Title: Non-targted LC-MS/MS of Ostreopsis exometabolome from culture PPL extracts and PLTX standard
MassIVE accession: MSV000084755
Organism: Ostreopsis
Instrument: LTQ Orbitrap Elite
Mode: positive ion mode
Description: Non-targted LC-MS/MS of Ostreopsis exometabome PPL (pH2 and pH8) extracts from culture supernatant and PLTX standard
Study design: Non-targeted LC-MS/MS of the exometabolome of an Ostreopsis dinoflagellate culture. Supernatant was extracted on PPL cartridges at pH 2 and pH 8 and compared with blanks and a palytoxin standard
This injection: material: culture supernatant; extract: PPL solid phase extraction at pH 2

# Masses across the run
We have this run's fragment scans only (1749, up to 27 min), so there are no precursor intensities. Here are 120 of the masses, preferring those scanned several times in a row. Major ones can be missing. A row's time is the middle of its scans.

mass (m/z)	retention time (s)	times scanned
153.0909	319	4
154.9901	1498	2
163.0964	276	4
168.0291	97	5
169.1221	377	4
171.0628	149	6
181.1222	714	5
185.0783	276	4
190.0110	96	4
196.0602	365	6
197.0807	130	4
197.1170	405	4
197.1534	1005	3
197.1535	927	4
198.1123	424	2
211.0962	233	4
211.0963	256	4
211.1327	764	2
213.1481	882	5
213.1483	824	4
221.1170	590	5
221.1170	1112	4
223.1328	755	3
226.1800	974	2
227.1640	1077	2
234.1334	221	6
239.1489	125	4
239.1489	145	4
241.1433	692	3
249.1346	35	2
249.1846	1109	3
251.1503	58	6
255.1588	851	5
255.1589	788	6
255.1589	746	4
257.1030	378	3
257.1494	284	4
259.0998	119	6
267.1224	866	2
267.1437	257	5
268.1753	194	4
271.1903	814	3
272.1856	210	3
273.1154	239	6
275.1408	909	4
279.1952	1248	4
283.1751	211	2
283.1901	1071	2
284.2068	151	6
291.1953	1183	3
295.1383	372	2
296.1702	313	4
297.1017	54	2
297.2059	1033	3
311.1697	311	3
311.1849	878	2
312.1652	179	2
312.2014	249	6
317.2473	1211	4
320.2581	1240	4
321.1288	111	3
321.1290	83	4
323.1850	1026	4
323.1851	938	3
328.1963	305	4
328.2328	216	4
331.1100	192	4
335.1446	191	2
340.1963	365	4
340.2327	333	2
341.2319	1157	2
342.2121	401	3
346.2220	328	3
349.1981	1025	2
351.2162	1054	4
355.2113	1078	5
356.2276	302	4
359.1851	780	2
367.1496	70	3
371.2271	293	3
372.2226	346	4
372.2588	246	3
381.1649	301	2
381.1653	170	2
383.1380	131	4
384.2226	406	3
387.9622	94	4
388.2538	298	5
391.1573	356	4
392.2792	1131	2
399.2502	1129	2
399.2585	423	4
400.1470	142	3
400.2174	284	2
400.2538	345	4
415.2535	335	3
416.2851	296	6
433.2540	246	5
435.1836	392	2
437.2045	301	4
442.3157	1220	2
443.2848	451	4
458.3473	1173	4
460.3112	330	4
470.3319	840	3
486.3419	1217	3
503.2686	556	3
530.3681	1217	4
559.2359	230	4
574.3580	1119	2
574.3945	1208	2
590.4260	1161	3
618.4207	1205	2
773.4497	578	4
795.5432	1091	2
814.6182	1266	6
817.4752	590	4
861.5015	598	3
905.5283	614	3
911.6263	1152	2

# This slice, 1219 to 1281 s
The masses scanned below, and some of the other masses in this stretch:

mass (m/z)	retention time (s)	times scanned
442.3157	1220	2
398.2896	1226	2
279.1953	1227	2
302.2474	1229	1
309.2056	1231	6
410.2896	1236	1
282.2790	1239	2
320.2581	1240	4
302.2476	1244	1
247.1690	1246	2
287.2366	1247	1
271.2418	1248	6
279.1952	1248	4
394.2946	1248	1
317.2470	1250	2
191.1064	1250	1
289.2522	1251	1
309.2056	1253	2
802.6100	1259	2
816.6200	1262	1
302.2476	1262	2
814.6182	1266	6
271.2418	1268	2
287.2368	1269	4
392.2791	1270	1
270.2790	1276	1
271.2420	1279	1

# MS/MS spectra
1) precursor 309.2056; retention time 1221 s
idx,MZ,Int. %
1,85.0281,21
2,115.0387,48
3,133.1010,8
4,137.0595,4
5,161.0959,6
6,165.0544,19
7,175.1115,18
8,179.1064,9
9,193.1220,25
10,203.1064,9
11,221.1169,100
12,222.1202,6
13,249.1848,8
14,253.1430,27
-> Ion formula C18H29O4+; adduct and structure open. (p = 0.97).
Assigned peaks: m/z 253.1430 C14H21O4+ (loss of C4H8); m/z 249.1848 C16H25O2+ (loss of C2H4O2); m/z 221.1169 C13H17O3+ (loss of C5H12O); m/z 193.1220 C12H17O2+; m/z 179.1064 C11H15O2+; m/z 175.1115 C12H15O+; m/z 165.0544 C9H9O3+; m/z 161.0959 C11H13O+; m/z 133.1010 C10H13+; m/z 115.0387 C5H7O3+; m/z 85.0281 C4H5O2+

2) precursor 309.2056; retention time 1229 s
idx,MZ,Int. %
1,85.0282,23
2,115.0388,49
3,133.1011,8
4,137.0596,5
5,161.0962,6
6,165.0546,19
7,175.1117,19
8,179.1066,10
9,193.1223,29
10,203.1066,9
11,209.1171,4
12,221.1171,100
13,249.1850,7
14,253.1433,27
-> Ion formula C18H29O4+; adduct and structure open. (p = 0.97).
Assigned peaks: m/z 253.1433 C14H21O4+ (loss of C4H8); m/z 249.1850 C16H25O2+ (loss of C2H4O2); m/z 221.1171 C13H17O3+ (loss of C5H12O); m/z 209.1171 C12H17O3+; m/z 193.1223 C12H17O2+; m/z 179.1066 C11H15O2+; m/z 175.1117 C12H15O+; m/z 165.0546 C9H9O3+; m/z 161.0962 C11H13O+; m/z 137.0596 C8H9O2+; m/z 133.1011 C10H13+; m/z 115.0388 C5H7O3+; m/z 85.0282 C4H5O2+

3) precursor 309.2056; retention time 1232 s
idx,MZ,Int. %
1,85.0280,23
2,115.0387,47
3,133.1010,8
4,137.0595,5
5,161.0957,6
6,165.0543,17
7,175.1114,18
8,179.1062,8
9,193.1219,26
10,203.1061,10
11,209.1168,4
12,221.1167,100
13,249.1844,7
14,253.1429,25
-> C18H29O4+; most likely C18H28O4 as [M+H]+. No structure assigned. (p = 0.82).
Assigned peaks: m/z 253.1429 C14H21O4+ (loss of C4H8); m/z 249.1844 C16H25O2+ (loss of C2H4O2); m/z 221.1167 C13H17O3+ (loss of C5H12O); m/z 209.1168 C12H17O3+; m/z 193.1219 C12H17O2+; m/z 179.1062 C11H15O2+; m/z 175.1114 C12H15O+; m/z 165.0543 C9H9O3+; m/z 161.0957 C11H13O+; m/z 137.0595 C8H9O2+; m/z 133.1010 C10H13+; m/z 115.0387 C5H7O3+; m/z 85.0280 C4H5O2+

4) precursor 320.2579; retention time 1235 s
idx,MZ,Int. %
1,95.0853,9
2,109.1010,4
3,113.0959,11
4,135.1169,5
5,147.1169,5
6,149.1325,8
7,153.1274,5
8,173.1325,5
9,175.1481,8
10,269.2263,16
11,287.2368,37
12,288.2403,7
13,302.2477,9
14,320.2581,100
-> C20H34NO2+; most likely C20H33NO2 as [M+H]+. No structure assigned. (p = 0.85).
Assigned peaks: m/z 320.2581 precursor; m/z 302.2477 C20H32NO+ (loss of H2O); m/z 175.1481 C13H19+; m/z 173.1325 C13H17+; m/z 153.1274 C10H17O+; m/z 149.1325 C11H17+; m/z 147.1169 C11H15+; m/z 135.1169 C10H15+; m/z 113.0959 C7H13O+; m/z 109.1010 C8H13+; m/z 95.0853 C7H11+

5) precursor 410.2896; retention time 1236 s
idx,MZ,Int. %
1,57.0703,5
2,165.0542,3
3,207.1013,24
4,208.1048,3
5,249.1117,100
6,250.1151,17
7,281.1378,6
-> Tentative formulas, best first: C23H40NO5+, score 0.36.

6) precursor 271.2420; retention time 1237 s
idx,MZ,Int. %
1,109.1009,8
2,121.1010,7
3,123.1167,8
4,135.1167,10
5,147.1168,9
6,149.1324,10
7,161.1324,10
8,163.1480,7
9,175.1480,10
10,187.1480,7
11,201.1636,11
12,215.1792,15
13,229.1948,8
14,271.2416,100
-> Ion formula C20H31+; adduct and structure open. (p = 1.00).
Assigned peaks: m/z 271.2416 precursor; m/z 229.1948 C17H25+ (loss of C3H6); m/z 215.1792 C16H23+ (loss of C4H8); m/z 201.1636 C15H21+ (loss of C5H10); m/z 187.1480 C14H19+ (loss of C6H12); m/z 175.1480 C13H19+ (loss of C7H12); m/z 163.1480 C12H19+; m/z 161.1324 C12H17+; m/z 149.1324 C11H17+; m/z 147.1168 C11H15+; m/z 135.1167 C10H15+; m/z 123.1167 C9H15+; m/z 121.1010 C9H13+; m/z 109.1009 C8H13+

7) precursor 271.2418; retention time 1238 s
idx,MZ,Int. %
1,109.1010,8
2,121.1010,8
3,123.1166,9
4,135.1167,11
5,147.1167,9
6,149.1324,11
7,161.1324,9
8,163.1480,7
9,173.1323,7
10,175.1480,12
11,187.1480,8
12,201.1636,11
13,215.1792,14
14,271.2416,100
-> Ion formula C20H31+; adduct and structure open. (p = 1.00).
Assigned peaks: m/z 271.2416 precursor; m/z 215.1792 C16H23+ (loss of C4H8); m/z 201.1636 C15H21+ (loss of C5H10); m/z 187.1480 C14H19+ (loss of C6H12); m/z 175.1480 C13H19+ (loss of C7H12); m/z 173.1323 C13H17+ (loss of C7H14); m/z 163.1480 C12H19+; m/z 161.1324 C12H17+; m/z 149.1324 C11H17+; m/z 147.1167 C11H15+; m/z 135.1167 C10H15+; m/z 123.1166 C9H15+; m/z 121.1010 C9H13+; m/z 109.1010 C8H13+

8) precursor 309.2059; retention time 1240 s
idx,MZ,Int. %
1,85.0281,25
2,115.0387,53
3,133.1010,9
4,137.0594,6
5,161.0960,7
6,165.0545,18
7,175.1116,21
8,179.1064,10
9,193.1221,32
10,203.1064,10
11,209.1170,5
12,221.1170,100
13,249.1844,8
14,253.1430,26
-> C18H29O4+; most likely C18H28O4 as [M+H]+. No structure assigned. (p = 0.82).
Assigned peaks: m/z 253.1430 C14H21O4+ (loss of C4H8); m/z 249.1844 C16H25O2+ (loss of C2H4O2); m/z 221.1170 C13H17O3+ (loss of C5H12O); m/z 209.1170 C12H17O3+; m/z 193.1221 C12H17O2+; m/z 179.1064 C11H15O2+; m/z 175.1116 C12H15O+; m/z 165.0545 C9H9O3+; m/z 161.0960 C11H13O+; m/z 137.0594 C8H9O2+; m/z 133.1010 C10H13+; m/z 115.0387 C5H7O3+; m/z 85.0281 C4H5O2+

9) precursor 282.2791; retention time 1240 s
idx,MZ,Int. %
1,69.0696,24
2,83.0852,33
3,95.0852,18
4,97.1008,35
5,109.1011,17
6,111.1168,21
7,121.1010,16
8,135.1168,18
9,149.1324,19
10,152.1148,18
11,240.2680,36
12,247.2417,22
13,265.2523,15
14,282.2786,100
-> Ion formula C18H36NO+; adduct and structure open. (p = 1.00).
Assigned peaks: m/z 282.2786 precursor; m/z 265.2523 C18H33O+ (loss of NH3); m/z 247.2417 C18H31+ (loss of H2O + NH3); m/z 240.2680 C16H34N+ (loss of C2H2O); m/z 149.1324 C11H17+; m/z 135.1168 C10H15+; m/z 121.1010 C9H13+; m/z 111.1168 C8H15+; m/z 109.1011 C8H13+; m/z 97.1008 C7H13+; m/z 95.0852 C7H11+; m/z 83.0852 C6H11+; m/z 69.0696 C5H9+

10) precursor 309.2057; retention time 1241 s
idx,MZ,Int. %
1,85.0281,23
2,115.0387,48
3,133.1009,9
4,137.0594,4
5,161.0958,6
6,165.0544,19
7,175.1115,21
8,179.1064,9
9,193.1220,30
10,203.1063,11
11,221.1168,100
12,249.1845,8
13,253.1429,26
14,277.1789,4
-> C18H29O4+; most likely C18H28O4 as [M+H]+. No structure assigned. (p = 0.82).
Assigned peaks: m/z 277.1789 C17H25O3+ (loss of CH4O); m/z 253.1429 C14H21O4+ (loss of C4H8); m/z 249.1845 C16H25O2+ (loss of C2H4O2); m/z 221.1168 C13H17O3+ (loss of C5H12O); m/z 193.1220 C12H17O2+; m/z 179.1064 C11H15O2+; m/z 175.1115 C12H15O+; m/z 165.0544 C9H9O3+; m/z 161.0958 C11H13O+; m/z 137.0594 C8H9O2+; m/z 133.1009 C10H13+; m/z 115.0387 C5H7O3+; m/z 85.0281 C4H5O2+

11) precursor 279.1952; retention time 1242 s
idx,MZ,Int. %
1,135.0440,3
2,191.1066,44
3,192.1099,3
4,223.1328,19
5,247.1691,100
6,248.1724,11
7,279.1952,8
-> Ion formula C17H27O3+; adduct and structure open. (p = 1.00).
Assigned peaks: m/z 279.1952 precursor; m/z 247.1691 C16H23O2+ (loss of CH4O); m/z 223.1328 C13H19O3+ (loss of C4H8); m/z 191.1066 C12H15O2+ (loss of C5H12O)

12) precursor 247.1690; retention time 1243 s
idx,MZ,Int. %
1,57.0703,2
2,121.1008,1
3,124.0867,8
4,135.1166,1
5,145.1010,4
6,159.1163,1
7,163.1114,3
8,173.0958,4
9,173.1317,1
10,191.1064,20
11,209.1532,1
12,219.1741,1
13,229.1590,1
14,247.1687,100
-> Ion formula C16H23O2+; adduct and structure open. (p = 1.00).
Assigned peaks: m/z 247.1687 precursor; m/z 229.1590 C16H21O+ (loss of H2O); m/z 219.1741 C15H23O+ (loss of CO); m/z 209.1532 C13H21O2+ (loss of C3H2); m/z 191.1064 C12H15O2+ (loss of C4H8); m/z 173.1317 C13H17+ (loss of C3H6O2); m/z 173.0958 C12H13O+ (loss of C4H10O); m/z 163.1114 C11H15O+ (loss of C5H8O); m/z 159.1163 C12H15+ (loss of C4H8O2); m/z 145.1010 C11H13+; m/z 135.1166 C10H15+; m/z 121.1008 C9H13+; m/z 57.0703 C4H9+

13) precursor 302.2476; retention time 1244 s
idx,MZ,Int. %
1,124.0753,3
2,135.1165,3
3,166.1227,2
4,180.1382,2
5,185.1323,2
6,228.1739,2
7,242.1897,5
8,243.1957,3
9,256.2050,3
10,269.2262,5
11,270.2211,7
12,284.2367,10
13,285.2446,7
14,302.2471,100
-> Ion formula C20H32NO+; adduct and structure open. (p = 0.99).
Assigned peaks: m/z 302.2471 precursor; m/z 285.2446 C20H31N+•; m/z 284.2367 C20H30N+ (loss of H2O); m/z 270.2211 C19H28N+ (loss of CH4O); m/z 256.2050 C18H26N+ (loss of C2H6O); m/z 242.1897 C17H24N+ (loss of C3H8O); m/z 228.1739 C16H22N+ (loss of C4H10O); m/z 185.1323 C14H17+; m/z 180.1382 C11H18NO+; m/z 166.1227 C10H16NO+; m/z 135.1165 C10H15+; m/z 124.0753 C7H10NO+

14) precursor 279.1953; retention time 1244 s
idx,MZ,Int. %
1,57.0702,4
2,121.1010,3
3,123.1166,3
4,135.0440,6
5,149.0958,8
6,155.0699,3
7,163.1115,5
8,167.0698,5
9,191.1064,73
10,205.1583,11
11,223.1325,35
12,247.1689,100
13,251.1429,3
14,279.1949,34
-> C17H27O3+; most likely C17H26O3 as [M+H]+. No structure assigned. (p = 0.97).
Assigned peaks: m/z 279.1949 precursor; m/z 247.1689 C16H23O2+ (loss of CH4O); m/z 223.1325 C13H19O3+ (loss of C4H8); m/z 205.1583 C14H21O+ (loss of C3H6O2); m/z 191.1064 C12H15O2+ (loss of C5H12O); m/z 167.0698 C9H11O3+; m/z 163.1115 C11H15O+; m/z 149.0958 C10H13O+; m/z 135.0440 C8H7O2+

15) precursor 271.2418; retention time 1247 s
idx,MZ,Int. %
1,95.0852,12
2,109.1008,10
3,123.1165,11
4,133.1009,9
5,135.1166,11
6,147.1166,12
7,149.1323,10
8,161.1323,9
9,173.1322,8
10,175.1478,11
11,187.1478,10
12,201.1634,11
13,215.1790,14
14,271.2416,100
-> Ion formula C20H31+; adduct and structure open. (p = 1.00).
Assigned peaks: m/z 271.2416 precursor; m/z 215.1790 C16H23+ (loss of C4H8); m/z 201.1634 C15H21+ (loss of C5H10); m/z 187.1478 C14H19+ (loss of C6H12); m/z 175.1478 C13H19+ (loss of C7H12); m/z 173.1322 C13H17+ (loss of C7H14); m/z 161.1323 C12H17+; m/z 149.1323 C11H17+; m/z 147.1166 C11H15+; m/z 135.1166 C10H15+; m/z 133.1009 C10H13+; m/z 123.1165 C9H15+; m/z 109.1008 C8H13+; m/z 95.0852 C7H11+

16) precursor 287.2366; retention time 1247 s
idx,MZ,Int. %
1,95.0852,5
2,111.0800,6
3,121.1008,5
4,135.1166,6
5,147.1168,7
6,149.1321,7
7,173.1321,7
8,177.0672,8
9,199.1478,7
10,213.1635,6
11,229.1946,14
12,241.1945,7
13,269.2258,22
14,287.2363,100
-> Ion formula C20H31O+; adduct and structure open. (p = 1.00).
Assigned peaks: m/z 287.2363 precursor; m/z 269.2258 C20H29+ (loss of H2O); m/z 241.1945 C18H25+ (loss of C2H6O); m/z 229.1946 C17H25+ (loss of C3H6O); m/z 213.1635 C16H21+ (loss of C4H10O); m/z 199.1478 C15H19+ (loss of C5H12O); m/z 173.1321 C13H17+; m/z 149.1321 C11H17+; m/z 147.1168 C11H15+; m/z 135.1166 C10H15+; m/z 121.1008 C9H13+; m/z 111.0800 C7H11O+; m/z 95.0852 C7H11+

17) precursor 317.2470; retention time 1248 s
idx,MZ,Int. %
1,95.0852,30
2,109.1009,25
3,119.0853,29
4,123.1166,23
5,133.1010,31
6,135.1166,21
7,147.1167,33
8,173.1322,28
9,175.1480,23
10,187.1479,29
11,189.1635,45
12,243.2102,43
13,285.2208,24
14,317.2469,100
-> Ion formula C21H33O2+; adduct and structure open. (p = 1.00).
Assigned peaks: m/z 317.2469 precursor; m/z 285.2208 C20H29O+ (loss of CH4O); m/z 243.2102 C18H27+ (loss of C3H6O2); m/z 189.1635 C14H21+; m/z 187.1479 C14H19+; m/z 175.1480 C13H19+; m/z 173.1322 C13H17+; m/z 147.1167 C11H15+; m/z 135.1166 C10H15+; m/z 133.1010 C10H13+; m/z 123.1166 C9H15+; m/z 119.0853 C9H11+; m/z 109.1009 C8H13+; m/z 95.0852 C7H11+

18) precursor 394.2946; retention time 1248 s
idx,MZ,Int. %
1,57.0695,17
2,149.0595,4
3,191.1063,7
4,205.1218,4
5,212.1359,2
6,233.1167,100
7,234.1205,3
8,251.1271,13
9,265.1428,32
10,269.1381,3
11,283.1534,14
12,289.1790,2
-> Fragments with one fitting formula: 57.0695 C4H9+. Tentative formulas, best first: C23H40NO4+, score 0.44.

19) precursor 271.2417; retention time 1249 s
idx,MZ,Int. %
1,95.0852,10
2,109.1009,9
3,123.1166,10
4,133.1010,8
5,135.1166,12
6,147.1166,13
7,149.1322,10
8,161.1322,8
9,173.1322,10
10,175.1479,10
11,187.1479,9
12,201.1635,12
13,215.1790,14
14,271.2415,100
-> Ion formula C20H31+; adduct and structure open. (p = 1.00).
Assigned peaks: m/z 271.2415 precursor; m/z 215.1790 C16H23+ (loss of C4H8); m/z 201.1635 C15H21+ (loss of C5H10); m/z 187.1479 C14H19+ (loss of C6H12); m/z 175.1479 C13H19+ (loss of C7H12); m/z 173.1322 C13H17+ (loss of C7H14); m/z 161.1322 C12H17+; m/z 149.1322 C11H17+; m/z 147.1166 C11H15+; m/z 135.1166 C10H15+; m/z 133.1010 C10H13+; m/z 123.1166 C9H15+; m/z 109.1009 C8H13+; m/z 95.0852 C7H11+

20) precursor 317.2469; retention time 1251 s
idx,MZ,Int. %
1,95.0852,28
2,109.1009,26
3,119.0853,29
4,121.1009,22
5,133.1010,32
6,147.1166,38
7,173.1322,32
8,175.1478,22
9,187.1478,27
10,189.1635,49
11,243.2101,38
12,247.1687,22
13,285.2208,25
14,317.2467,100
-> Ion formula C21H33O2+; adduct and structure open. (p = 1.00).
Assigned peaks: m/z 317.2467 precursor; m/z 285.2208 C20H29O+ (loss of CH4O); m/z 247.1687 C16H23O2+ (loss of C5H10); m/z 243.2101 C18H27+ (loss of C3H6O2); m/z 189.1635 C14H21+; m/z 187.1478 C14H19+; m/z 175.1478 C13H19+; m/z 173.1322 C13H17+; m/z 147.1166 C11H15+; m/z 133.1010 C10H13+; m/z 121.1009 C9H13+; m/z 119.0853 C9H11+; m/z 109.1009 C8H13+; m/z 95.0852 C7H11+

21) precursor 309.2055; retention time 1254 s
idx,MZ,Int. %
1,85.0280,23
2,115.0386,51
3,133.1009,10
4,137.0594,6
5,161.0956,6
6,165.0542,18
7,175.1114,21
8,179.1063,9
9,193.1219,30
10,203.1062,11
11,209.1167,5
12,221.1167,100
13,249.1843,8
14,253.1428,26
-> C18H29O4+; most likely C18H28O4 as [M+H]+. No structure assigned. (p = 0.82).
Assigned peaks: m/z 253.1428 C14H21O4+ (loss of C4H8); m/z 249.1843 C16H25O2+ (loss of C2H4O2); m/z 221.1167 C13H17O3+ (loss of C5H12O); m/z 209.1167 C12H17O3+; m/z 193.1219 C12H17O2+; m/z 179.1063 C11H15O2+; m/z 175.1114 C12H15O+; m/z 165.0542 C9H9O3+; m/z 161.0956 C11H13O+; m/z 137.0594 C8H9O2+; m/z 133.1009 C10H13+; m/z 115.0386 C5H7O3+; m/z 85.0280 C4H5O2+

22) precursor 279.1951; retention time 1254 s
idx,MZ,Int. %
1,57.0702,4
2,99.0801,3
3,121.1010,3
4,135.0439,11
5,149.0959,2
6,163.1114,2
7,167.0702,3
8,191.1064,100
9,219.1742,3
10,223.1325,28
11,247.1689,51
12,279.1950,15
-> Ion formula C17H27O3+; adduct and structure open. (p = 0.99).
Assigned peaks: m/z 279.1950 precursor; m/z 247.1689 C16H23O2+ (loss of CH4O); m/z 223.1325 C13H19O3+ (loss of C4H8); m/z 191.1064 C12H15O2+ (loss of C5H12O); m/z 135.0439 C8H7O2+

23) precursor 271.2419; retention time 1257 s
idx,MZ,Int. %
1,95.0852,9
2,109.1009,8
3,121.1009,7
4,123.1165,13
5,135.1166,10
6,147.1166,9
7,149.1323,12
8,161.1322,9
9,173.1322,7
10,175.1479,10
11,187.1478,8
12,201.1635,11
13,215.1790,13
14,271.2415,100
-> Ion formula C20H31+; adduct and structure open. (p = 1.00).
Assigned peaks: m/z 271.2415 precursor; m/z 215.1790 C16H23+ (loss of C4H8); m/z 201.1635 C15H21+ (loss of C5H10); m/z 187.1478 C14H19+ (loss of C6H12); m/z 175.1479 C13H19+ (loss of C7H12); m/z 173.1322 C13H17+ (loss of C7H14); m/z 161.1322 C12H17+; m/z 149.1323 C11H17+; m/z 147.1166 C11H15+; m/z 135.1166 C10H15+; m/z 123.1165 C9H15+; m/z 121.1009 C9H13+; m/z 109.1009 C8H13+; m/z 95.0852 C7H11+

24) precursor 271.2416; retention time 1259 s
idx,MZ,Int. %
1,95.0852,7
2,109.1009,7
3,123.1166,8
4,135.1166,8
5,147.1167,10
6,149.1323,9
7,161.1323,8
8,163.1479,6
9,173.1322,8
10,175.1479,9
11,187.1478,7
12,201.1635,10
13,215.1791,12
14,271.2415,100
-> Ion formula C20H31+; adduct and structure open. (p = 1.00).
Assigned peaks: m/z 271.2415 precursor; m/z 215.1791 C16H23+ (loss of C4H8); m/z 201.1635 C15H21+ (loss of C5H10); m/z 187.1478 C14H19+ (loss of C6H12); m/z 175.1479 C13H19+ (loss of C7H12); m/z 173.1322 C13H17+ (loss of C7H14); m/z 163.1479 C12H19+; m/z 161.1323 C12H17+; m/z 149.1323 C11H17+; m/z 147.1167 C11H15+; m/z 135.1166 C10H15+; m/z 123.1166 C9H15+; m/z 109.1009 C8H13+; m/z 95.0852 C7H11+

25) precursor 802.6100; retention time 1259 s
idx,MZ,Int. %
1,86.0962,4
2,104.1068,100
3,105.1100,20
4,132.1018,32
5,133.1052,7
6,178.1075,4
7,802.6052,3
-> Tentative composition C48H82NO8+.

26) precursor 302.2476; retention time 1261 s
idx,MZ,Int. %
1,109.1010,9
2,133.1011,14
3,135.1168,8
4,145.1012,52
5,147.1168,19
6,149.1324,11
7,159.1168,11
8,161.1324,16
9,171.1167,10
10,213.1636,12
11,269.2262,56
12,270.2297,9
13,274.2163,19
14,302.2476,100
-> Ion formula C20H32NO+; adduct and structure open. (p = 0.94).
Assigned peaks: m/z 302.2476 precursor; m/z 274.2163 C18H28NO+ (loss of C2H4); m/z 213.1636 C16H21+ (loss of C4H11NO); m/z 171.1167 C13H15+; m/z 161.1324 C12H17+; m/z 159.1168 C12H15+; m/z 149.1324 C11H17+; m/z 147.1168 C11H15+; m/z 145.1012 C11H13+; m/z 135.1168 C10H15+; m/z 133.1011 C10H13+; m/z 109.1010 C8H13+

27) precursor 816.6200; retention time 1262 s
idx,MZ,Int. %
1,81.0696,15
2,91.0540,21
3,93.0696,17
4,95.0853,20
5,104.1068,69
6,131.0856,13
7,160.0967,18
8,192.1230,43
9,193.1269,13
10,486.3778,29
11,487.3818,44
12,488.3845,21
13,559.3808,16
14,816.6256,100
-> Fragments with one fitting formula: 160.0967 C7H14NO3+, 131.0856 C10H11+, 104.1068 C5H14NO+, 95.0853 C7H11+, 93.0696 C7H9+, 91.0540 C7H7+, 81.0696 C6H9+. Possible markers: 104.1068 (choline), 91.0540 (benzyl or tropylium).

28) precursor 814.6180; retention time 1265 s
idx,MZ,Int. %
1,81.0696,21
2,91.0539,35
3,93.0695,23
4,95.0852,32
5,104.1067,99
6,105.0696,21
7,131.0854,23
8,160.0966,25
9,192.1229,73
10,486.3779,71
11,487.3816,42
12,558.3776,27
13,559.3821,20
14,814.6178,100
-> Fragments with one fitting formula: 160.0966 C7H14NO3+, 131.0854 C10H11+, 105.0696 C8H9+, 104.1067 C5H14NO+, 95.0852 C7H11+, 93.0695 C7H9+, 91.0539 C7H7+, 81.0696 C6H9+. Possible markers: 104.1067 (choline), 91.0539 (benzyl or tropylium).

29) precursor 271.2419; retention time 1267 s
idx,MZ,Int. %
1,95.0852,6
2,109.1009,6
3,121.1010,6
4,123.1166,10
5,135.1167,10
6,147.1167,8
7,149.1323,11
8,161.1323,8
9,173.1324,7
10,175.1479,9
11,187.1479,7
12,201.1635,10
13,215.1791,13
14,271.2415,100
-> Ion formula C20H31+; adduct and structure open. (p = 1.00).
Assigned peaks: m/z 271.2415 precursor; m/z 215.1791 C16H23+ (loss of C4H8); m/z 201.1635 C15H21+ (loss of C5H10); m/z 187.1479 C14H19+ (loss of C6H12); m/z 175.1479 C13H19+ (loss of C7H12); m/z 173.1324 C13H17+ (loss of C7H14); m/z 161.1323 C12H17+; m/z 149.1323 C11H17+; m/z 147.1167 C11H15+; m/z 135.1167 C10H15+; m/z 123.1166 C9H15+; m/z 121.1010 C9H13+; m/z 109.1009 C8H13+; m/z 95.0852 C7H11+

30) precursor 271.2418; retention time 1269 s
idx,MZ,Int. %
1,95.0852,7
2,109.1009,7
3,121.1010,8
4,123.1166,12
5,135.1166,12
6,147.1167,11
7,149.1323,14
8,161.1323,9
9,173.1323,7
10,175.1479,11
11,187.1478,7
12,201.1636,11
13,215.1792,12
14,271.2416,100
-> Ion formula C20H31+; adduct and structure open. (p = 1.00).
Assigned peaks: m/z 271.2416 precursor; m/z 215.1792 C16H23+ (loss of C4H8); m/z 201.1636 C15H21+ (loss of C5H10); m/z 187.1478 C14H19+ (loss of C6H12); m/z 175.1479 C13H19+ (loss of C7H12); m/z 173.1323 C13H17+ (loss of C7H14); m/z 161.1323 C12H17+; m/z 149.1323 C11H17+; m/z 147.1167 C11H15+; m/z 135.1166 C10H15+; m/z 123.1166 C9H15+; m/z 121.1010 C9H13+; m/z 109.1009 C8H13+; m/z 95.0852 C7H11+

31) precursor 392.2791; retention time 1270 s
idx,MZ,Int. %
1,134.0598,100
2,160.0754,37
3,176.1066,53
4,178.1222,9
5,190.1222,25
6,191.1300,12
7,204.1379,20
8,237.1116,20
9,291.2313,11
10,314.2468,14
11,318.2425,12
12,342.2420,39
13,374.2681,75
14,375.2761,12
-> Ion formula C23H38NO4+; adduct and structure open. (p = 0.98).
Assigned peaks: m/z 375.2761 C23H37NO3+•; m/z 374.2681 C23H36NO3+ (loss of H2O); m/z 342.2420 C22H32NO2+; m/z 318.2425 C20H32NO2+ (loss of C3H6O2); m/z 314.2468 C21H32NO+ (loss of C2H6O3); m/z 291.2313 C19H31O2+; m/z 237.1116 C13H17O4+; m/z 204.1379 C13H18NO+; m/z 191.1300 C12H17NO+•; m/z 190.1222 C12H16NO+; m/z 178.1222 C11H16NO+; m/z 176.1066 C11H14NO+; m/z 160.0754 C10H10NO+; m/z 134.0598 C8H8NO+

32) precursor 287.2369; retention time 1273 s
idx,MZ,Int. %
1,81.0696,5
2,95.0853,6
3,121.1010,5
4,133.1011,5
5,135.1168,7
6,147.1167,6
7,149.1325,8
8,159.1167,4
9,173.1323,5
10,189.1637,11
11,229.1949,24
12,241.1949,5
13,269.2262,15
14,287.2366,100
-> Ion formula C20H31O+; adduct and structure open. (p = 1.00).
Assigned peaks: m/z 287.2366 precursor; m/z 269.2262 C20H29+ (loss of H2O); m/z 241.1949 C18H25+ (loss of C2H6O); m/z 229.1949 C17H25+ (loss of C3H6O); m/z 189.1637 C14H21+ (loss of C6H10O); m/z 173.1323 C13H17+; m/z 159.1167 C12H15+; m/z 149.1325 C11H17+; m/z 147.1167 C11H15+; m/z 135.1168 C10H15+; m/z 133.1011 C10H13+; m/z 121.1010 C9H13+; m/z 95.0853 C7H11+; m/z 81.0696 C6H9+

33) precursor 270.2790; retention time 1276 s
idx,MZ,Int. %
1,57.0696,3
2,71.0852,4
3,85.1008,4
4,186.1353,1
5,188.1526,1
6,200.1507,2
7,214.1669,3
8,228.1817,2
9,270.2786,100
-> Ion formula C17H36NO+; adduct and structure open. A better scan would help confirm this. (p = 0.96).
Assigned peaks: m/z 270.2786 precursor; m/z 85.1008 C6H13+; m/z 71.0852 C5H11+; m/z 57.0696 C4H9+

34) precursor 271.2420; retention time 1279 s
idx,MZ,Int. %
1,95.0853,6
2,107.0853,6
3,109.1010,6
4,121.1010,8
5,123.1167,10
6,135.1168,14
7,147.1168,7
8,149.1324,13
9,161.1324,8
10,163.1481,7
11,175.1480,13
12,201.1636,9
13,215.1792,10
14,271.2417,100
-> Ion formula C20H31+; adduct and structure open. (p = 1.00).
Assigned peaks: m/z 271.2417 precursor; m/z 215.1792 C16H23+ (loss of C4H8); m/z 201.1636 C15H21+ (loss of C5H10); m/z 175.1480 C13H19+ (loss of C7H12); m/z 163.1481 C12H19+; m/z 161.1324 C12H17+; m/z 149.1324 C11H17+; m/z 147.1168 C11H15+; m/z 135.1168 C10H15+; m/z 123.1167 C9H15+; m/z 121.1010 C9H13+; m/z 109.1010 C8H13+; m/z 107.0853 C8H11+; m/z 95.0853 C7H11+

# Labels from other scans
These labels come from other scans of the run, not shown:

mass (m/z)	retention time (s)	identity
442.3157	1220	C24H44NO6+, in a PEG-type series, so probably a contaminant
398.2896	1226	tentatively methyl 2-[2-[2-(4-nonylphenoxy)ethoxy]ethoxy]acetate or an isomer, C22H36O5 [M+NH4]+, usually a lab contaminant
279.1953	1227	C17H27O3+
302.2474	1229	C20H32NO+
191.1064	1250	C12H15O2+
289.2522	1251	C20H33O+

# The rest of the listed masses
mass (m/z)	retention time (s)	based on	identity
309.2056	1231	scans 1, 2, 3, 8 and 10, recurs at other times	probably C18H28O4 [M+H]+ (perhaps background, or a peak's tail)
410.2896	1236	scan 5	unlabelled
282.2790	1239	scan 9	C18H36NO+
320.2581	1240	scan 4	probably C20H33NO2 [M+H]+
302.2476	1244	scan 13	C20H32NO+
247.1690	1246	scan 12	C16H23O2+
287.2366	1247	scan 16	C20H31O+
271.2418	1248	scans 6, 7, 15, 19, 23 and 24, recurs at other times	C20H31+ (perhaps background, or a peak's tail)
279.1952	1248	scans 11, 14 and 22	probably C17H26O3 [M+H]+
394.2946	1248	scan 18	unlabelled
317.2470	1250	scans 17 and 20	C21H33O2+
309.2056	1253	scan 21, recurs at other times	probably C18H28O4 [M+H]+ (perhaps background, or a peak's tail)
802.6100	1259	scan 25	perhaps an isotope peak of C48H82NO8+
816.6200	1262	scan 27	unlabelled
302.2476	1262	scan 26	C20H32NO+
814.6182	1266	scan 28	unlabelled
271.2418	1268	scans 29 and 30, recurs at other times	C20H31+ (perhaps background, or a peak's tail)
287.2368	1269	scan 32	C20H31O+
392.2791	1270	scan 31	C23H38NO4+
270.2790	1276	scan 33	probably C17H36NO+
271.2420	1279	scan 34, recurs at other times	C20H31+ (perhaps background, or a peak's tail)